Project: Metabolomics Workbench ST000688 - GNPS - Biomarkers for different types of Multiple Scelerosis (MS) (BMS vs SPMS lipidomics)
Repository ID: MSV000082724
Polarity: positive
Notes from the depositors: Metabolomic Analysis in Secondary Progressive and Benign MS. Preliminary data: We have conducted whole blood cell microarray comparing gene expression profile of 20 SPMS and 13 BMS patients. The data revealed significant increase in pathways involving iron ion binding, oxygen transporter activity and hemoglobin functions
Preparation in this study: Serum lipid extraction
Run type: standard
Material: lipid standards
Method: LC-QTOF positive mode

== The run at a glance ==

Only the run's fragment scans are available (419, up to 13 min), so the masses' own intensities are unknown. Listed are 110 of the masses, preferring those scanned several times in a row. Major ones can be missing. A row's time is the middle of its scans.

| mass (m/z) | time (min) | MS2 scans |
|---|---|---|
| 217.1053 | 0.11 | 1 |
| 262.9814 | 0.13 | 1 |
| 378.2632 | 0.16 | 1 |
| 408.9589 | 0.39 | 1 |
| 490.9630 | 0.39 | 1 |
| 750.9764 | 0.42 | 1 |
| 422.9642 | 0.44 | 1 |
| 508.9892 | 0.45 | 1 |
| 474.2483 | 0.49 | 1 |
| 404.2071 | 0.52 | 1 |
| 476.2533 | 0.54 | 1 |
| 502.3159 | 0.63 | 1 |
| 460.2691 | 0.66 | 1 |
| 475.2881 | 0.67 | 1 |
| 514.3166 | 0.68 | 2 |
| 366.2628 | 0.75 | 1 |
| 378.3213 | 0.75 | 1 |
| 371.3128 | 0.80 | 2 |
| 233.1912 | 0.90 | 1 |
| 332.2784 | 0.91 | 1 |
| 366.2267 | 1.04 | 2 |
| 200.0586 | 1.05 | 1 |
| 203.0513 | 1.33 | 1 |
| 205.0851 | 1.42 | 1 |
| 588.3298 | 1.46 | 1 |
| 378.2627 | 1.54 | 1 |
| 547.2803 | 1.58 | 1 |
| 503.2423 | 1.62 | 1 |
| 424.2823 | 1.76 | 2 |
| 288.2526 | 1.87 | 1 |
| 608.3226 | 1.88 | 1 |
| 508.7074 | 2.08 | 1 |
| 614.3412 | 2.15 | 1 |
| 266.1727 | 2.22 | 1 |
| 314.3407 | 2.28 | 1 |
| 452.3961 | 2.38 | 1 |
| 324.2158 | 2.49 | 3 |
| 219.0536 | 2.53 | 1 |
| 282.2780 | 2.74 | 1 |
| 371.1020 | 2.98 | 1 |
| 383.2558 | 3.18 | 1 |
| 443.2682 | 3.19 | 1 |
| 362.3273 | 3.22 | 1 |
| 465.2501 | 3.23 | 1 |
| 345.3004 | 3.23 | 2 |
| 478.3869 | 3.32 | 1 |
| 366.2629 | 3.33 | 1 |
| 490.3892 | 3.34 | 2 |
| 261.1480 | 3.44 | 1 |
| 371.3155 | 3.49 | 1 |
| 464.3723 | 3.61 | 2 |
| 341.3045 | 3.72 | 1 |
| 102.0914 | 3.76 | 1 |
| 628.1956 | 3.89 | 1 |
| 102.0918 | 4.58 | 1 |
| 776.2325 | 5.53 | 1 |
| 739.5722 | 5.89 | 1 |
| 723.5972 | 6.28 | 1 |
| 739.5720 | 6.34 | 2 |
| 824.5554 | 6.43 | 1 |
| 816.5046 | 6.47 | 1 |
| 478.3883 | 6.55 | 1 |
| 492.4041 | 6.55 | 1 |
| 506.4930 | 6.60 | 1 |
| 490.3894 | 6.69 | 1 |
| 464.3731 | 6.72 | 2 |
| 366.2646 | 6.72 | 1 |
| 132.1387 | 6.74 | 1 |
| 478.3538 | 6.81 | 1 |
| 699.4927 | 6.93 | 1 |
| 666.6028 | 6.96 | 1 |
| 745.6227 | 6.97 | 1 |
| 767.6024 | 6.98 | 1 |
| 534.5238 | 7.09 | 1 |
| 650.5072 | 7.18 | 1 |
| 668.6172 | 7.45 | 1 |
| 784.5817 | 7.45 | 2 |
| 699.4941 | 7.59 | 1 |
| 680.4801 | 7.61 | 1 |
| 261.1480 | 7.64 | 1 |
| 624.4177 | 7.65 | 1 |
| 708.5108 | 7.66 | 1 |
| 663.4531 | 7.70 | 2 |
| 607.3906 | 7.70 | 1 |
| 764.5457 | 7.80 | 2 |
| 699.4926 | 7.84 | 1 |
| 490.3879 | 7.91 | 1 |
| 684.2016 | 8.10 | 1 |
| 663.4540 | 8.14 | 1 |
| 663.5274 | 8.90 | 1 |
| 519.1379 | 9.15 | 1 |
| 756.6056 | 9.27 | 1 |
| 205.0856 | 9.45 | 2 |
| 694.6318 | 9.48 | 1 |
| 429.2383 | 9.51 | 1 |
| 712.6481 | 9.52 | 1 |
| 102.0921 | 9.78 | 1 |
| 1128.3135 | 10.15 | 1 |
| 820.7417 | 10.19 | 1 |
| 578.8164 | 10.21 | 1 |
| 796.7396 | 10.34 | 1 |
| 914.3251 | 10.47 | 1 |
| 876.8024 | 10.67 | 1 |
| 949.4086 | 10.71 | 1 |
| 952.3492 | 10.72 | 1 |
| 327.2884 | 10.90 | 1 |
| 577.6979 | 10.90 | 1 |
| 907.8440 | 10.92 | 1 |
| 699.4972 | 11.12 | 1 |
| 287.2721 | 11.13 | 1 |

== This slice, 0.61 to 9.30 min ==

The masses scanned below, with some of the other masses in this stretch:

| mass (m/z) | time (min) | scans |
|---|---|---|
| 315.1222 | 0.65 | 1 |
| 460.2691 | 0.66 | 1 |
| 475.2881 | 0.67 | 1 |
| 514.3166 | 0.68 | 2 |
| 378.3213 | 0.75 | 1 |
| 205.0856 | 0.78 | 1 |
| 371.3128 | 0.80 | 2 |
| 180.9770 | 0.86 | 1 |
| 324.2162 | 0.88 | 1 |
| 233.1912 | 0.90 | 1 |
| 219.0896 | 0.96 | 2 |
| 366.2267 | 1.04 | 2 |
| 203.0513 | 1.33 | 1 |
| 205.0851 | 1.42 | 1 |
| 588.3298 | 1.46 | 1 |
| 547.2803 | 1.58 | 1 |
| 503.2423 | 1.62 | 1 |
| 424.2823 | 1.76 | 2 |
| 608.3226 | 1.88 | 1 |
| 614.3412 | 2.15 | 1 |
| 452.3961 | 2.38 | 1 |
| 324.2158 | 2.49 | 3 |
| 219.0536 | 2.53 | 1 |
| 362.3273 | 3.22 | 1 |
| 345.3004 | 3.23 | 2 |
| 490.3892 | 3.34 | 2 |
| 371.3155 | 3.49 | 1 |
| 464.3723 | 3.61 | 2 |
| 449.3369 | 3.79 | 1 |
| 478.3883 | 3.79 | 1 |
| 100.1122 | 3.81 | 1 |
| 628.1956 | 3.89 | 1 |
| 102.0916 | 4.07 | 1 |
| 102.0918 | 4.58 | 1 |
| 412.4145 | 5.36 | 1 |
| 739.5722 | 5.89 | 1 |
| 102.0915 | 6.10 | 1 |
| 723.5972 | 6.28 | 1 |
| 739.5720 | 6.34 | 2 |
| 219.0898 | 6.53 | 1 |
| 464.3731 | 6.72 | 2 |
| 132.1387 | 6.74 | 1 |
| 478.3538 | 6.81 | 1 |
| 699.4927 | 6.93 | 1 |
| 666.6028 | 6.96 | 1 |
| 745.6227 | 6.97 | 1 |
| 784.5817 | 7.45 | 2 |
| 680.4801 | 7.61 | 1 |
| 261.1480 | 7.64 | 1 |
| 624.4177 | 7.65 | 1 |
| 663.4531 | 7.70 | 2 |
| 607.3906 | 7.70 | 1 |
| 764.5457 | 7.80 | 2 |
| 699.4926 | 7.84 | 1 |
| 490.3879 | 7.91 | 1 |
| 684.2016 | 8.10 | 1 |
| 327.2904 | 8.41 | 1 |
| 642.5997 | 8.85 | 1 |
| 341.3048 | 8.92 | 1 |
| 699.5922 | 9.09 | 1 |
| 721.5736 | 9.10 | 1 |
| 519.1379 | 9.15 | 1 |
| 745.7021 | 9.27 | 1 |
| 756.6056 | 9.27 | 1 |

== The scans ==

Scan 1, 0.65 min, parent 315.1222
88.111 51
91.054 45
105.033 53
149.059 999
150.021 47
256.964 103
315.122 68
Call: Likely Diethylene glycol dibenzoate, O=C(OCCOCCOC(=O)c1ccccc1)c1ccccc1 (C18H18O5, [M+H]+). Confidence 0.82.
Peak assignments: 91.054 C7H7+; 105.033 C7H5O+ benzoyl; 149.059 C9H9O2+ (*CCOC(=O)c1ccccc1); 315.122 C18H19O5+ precursor
Candidates for C18H18O5 [M+H]+, with the chance of each: Diethylene glycol dibenzoate, O=C(OCCOCCOC(=O)c1ccccc1)c1ccccc1 (0.82); other (0.18)

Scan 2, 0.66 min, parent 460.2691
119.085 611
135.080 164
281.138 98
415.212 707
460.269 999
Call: Tentative composition C26H38NO6+. Confidence 0.59.
Peak assignments: 119.085 C9H11+; 135.080 C9H11O+; 281.138 C15H21O5+; 415.212 C24H31O6+; 460.269 C26H38NO6+ precursor

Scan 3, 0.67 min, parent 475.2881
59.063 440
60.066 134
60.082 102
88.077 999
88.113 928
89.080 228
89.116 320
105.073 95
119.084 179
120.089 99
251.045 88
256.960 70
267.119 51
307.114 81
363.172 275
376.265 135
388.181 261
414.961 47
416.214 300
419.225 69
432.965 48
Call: Neutral losses: C3H9N to 416.214. Low-mass fragments fit 88.113 C5H14N+.

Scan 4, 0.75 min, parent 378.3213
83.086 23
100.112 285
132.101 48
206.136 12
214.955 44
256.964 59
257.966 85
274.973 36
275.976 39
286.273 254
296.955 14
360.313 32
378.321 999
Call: Tentative composition C20H44NO5+. Confidence 0.73.
Peak assignments: 83.086 C6H11+; 100.112 C6H14N+; 132.101 C6H14NO2+; 286.273 C17H36NO2+; 378.321 C20H44NO5+ precursor
Candidates for C20H43NO5 [M+H]+, with the chance of each: CCCCCCCCCCCCN(CCO)CC(O)COCC(O)CO (in silico) (0.08); CCCCCCCCCCCCN(CCOCC(O)CO)CC(O)CO (in silico) (0.07); other (0.85)

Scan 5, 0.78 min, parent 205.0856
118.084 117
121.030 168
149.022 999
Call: Tentative composition C12H13O3+. This spectrum alone may not be enough to confirm it. Confidence 0.62.
Peak assignments: 149.022 C8H5O3+
Candidates for C12H14O4 [M+H-H2O]+, with the chance of each: Monobutyl phthalate, CCCCOC(=O)c1ccccc1C(=O)O (0.44); other (0.56)

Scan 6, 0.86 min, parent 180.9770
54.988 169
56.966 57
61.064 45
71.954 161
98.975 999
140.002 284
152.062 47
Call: Likely inorganic or metal-containing ion. Confidence 0.80.

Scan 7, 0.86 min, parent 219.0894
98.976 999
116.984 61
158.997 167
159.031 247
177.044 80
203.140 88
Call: Likely metal adduct ion. Confidence 0.71.

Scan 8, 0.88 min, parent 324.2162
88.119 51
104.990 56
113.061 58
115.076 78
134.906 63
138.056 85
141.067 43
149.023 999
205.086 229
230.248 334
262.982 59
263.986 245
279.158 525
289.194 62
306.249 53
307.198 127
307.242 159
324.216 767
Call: Likely formula C18H26O4 ([M+NH4]+, ion C18H30NO4+). Confidence 0.72.
Peak assignments: 115.076 C6H11O2+; 149.023 C8H5O3+; 279.158 C16H23O4+; 324.216 C18H30NO4+ precursor

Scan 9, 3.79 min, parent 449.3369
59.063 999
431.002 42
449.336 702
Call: Tentative composition C26H45N2O4+. A better scan would help confirm this. Much of the strong signal is not assigned to this ion.

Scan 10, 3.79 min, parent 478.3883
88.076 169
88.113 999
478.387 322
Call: Tentative composition C29H52NO4+. Confidence 0.84. Likely class: Steroids and steroid derivatives.
Peak assignments: 88.076 C4H10NO+; 88.113 C5H14N+; 478.387 C29H52NO4+ precursor

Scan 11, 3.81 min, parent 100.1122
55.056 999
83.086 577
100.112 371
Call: Composition C6H14N+; not identified further. Much of the strong signal is not assigned to this ion.

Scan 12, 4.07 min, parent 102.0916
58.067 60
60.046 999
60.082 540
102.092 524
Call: Tentative composition C5H12NO+.

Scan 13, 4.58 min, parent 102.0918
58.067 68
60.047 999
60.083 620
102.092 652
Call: Tentative composition C5H12NO+.

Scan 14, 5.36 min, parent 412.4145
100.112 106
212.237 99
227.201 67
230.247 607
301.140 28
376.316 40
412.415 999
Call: [M+H]+ of C26H53NO2; a weak lead is N-dodecyl-N-(2-hydroxyethyl)dodecanamide, CCCCCCCCCCCCN(CCO)C(=O)CCCCCCCCCCC or something close to it. Confidence 0.51. Likely class: Fatty Acyls.
Peak assignments: 100.112 C6H14N+; 212.237 C14H30N+; 227.201 C14H27O2+; 230.247 C14H32NO+; 412.415 C26H54NO2+ precursor

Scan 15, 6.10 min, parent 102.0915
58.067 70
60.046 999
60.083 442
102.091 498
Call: Tentative composition C5H12NO+.

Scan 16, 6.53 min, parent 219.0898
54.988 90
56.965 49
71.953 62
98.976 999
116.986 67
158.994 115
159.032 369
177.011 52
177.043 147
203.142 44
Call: Likely metal adduct ion. Confidence 0.71.

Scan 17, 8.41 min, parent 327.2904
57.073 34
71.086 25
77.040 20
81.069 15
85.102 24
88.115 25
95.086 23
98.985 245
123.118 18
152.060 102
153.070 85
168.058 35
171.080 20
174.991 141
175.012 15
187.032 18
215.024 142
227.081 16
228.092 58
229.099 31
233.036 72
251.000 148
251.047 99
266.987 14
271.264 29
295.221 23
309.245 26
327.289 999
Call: Low-mass fragments fit 123.118 C9H15+, 95.086 C7H11+, 81.069 C6H9+, 71.086 C5H11+.

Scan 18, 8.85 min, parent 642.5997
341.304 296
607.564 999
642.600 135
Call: Tentative composition C39H80NO5+.
Peak assignments: 341.304 C21H41O3+; 607.564 C39H75O4+; 642.600 C39H80NO5+ precursor

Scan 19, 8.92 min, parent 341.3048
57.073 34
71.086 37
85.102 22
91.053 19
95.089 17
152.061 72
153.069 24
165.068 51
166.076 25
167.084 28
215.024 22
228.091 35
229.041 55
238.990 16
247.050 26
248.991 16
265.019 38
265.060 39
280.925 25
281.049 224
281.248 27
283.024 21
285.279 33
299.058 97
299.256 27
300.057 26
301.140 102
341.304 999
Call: Neutral losses: C3H6 to 299.256. Low-mass fragments fit 85.102 C6H13+, 71.086 C5H11+.

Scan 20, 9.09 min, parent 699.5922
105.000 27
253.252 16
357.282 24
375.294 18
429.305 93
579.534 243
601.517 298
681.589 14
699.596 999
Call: Likely inorganic or metal-containing ion. Confidence 0.80.

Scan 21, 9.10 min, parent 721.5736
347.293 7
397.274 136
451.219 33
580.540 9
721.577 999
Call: [M+Na]+ of C45H78O5; a weak lead is CCCCCCCCCC=CCCCCCCCCCC(=O)OC1CCC2(C)C(CCC3C2CC(O)C2(C)C(C(C)CCC(=O)O)CCC32)C1 or something close to it. Confidence 0.67.
Peak assignments: 397.274 C26H37O3+; 721.577 C45H78NaO5+ precursor

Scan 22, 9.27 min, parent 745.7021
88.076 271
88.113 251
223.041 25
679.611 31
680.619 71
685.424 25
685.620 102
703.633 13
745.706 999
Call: Tentative formulas, best first: C44H93N2O6+ 0.19. Low-mass fragments fit 88.113 C5H14N+, 88.076 C4H10NO+.

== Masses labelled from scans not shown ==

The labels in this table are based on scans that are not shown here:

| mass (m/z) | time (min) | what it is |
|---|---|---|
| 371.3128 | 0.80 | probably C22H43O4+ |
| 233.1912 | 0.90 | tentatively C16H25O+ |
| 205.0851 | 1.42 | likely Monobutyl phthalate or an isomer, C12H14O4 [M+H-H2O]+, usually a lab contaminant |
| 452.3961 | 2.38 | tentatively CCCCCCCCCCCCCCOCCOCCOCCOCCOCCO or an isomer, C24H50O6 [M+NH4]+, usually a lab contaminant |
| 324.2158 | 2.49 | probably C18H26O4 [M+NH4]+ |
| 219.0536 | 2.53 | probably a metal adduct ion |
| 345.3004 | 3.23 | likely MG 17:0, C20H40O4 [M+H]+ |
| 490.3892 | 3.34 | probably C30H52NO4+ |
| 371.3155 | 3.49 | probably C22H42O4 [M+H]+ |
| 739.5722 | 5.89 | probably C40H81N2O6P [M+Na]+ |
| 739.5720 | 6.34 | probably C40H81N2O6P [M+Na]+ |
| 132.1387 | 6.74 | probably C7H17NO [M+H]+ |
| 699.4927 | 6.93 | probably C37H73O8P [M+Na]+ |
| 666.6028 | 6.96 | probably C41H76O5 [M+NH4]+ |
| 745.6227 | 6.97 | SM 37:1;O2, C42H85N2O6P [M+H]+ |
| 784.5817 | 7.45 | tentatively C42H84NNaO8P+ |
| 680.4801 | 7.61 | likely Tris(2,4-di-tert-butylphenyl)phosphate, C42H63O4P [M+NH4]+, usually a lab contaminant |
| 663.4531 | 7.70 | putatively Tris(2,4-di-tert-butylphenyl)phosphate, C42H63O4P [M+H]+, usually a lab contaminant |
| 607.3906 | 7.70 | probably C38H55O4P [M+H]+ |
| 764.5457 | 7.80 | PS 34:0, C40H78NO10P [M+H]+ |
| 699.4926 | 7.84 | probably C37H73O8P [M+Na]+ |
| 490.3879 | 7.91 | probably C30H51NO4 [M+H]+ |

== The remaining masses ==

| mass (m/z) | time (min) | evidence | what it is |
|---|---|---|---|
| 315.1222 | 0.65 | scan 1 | likely Diethylene glycol dibenzoate, C18H18O5 [M+H]+, usually a lab contaminant |
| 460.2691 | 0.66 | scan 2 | tentatively C26H38NO6+ |
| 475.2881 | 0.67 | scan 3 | unassigned |
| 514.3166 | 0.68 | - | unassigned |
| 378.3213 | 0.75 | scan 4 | tentatively C20H44NO5+ |
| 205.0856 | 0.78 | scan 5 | tentatively C12H13O3+ |
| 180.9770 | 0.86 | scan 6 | probably an inorganic or metal-containing ion |
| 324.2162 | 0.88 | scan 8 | probably C18H26O4 [M+NH4]+ |
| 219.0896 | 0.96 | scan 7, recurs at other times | probably a metal adduct ion (perhaps background, or a peak's tail) |
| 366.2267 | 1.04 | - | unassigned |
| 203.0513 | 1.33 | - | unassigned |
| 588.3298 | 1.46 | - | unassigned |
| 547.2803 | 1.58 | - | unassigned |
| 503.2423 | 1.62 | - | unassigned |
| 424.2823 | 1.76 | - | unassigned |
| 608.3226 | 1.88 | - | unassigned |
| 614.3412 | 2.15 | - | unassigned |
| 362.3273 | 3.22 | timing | probably [M+NH4]+ of the molecule that gives 345.3004 (likely MG 17:0) |
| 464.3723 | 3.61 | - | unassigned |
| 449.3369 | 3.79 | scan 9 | tentatively C26H45N2O4+ (the spectrum may be mixed) |
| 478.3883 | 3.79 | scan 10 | tentatively C29H52NO4+ |
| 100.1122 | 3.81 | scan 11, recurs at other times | probably C6H14N+ (the spectrum may be mixed) (perhaps background, or a peak's tail) |
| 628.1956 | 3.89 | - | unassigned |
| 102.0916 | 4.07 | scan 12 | tentatively C5H12NO+ |
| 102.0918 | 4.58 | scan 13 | tentatively C5H12NO+ |
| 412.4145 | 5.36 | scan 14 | tentatively N-dodecyl-N-(2-hydroxyethyl)dodecanamide or an isomer, C26H53NO2 [M+H]+, usually a lab contaminant |
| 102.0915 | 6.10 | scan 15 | tentatively C5H12NO+ |
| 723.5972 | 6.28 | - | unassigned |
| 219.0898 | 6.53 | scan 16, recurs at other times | probably a metal adduct ion (perhaps background, or a peak's tail) |
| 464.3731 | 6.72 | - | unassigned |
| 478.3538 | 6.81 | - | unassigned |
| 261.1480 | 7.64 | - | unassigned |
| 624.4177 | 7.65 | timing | probably [M+NH4]+ of the molecule that gives 607.3906 (C38H55O4P) |
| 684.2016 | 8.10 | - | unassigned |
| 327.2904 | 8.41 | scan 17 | unassigned |
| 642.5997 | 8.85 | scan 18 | tentatively C39H80NO5+ |
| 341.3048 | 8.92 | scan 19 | unassigned |
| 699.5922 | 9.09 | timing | probably [M+H]+ of the molecule that gives 721.5736 (C45H78O5) |
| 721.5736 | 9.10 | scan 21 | tentatively CCCCCCCCCC=CCCCCCCCCCC(=O)OC1CCC2(C)C(CCC3C2CC(O)C2(C)C(C(C)CCC(=O)O)CCC32)C1 or an isomer, C45H78O5 [M+Na]+ |
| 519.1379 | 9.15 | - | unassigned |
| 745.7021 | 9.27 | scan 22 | unassigned |
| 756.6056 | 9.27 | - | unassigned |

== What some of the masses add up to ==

- At 3.23 min, 2 masses probably come from one molecule, likely MG 17:0 (C20H40O4): 345.3004 [M+H]+ and 362.3273 [M+NH4]+.
- At 7.70 min, 2 masses probably come from one molecule, C38H55O4P: 607.3906 [M+H]+ and 624.4177 [M+NH4]+.
- At 9.10 min, 2 masses probably come from one molecule, tentatively CCCCCCCCCC=CCCCCCCCCCC(=O)OC1CCC2(C)C(CCC3C2CC(O)C2(C)C(C(C)CCC(=O)O)CCC32)C1 or an isomer (C45H78O5): 721.5736 [M+Na]+ and 699.5922 [M+H]+.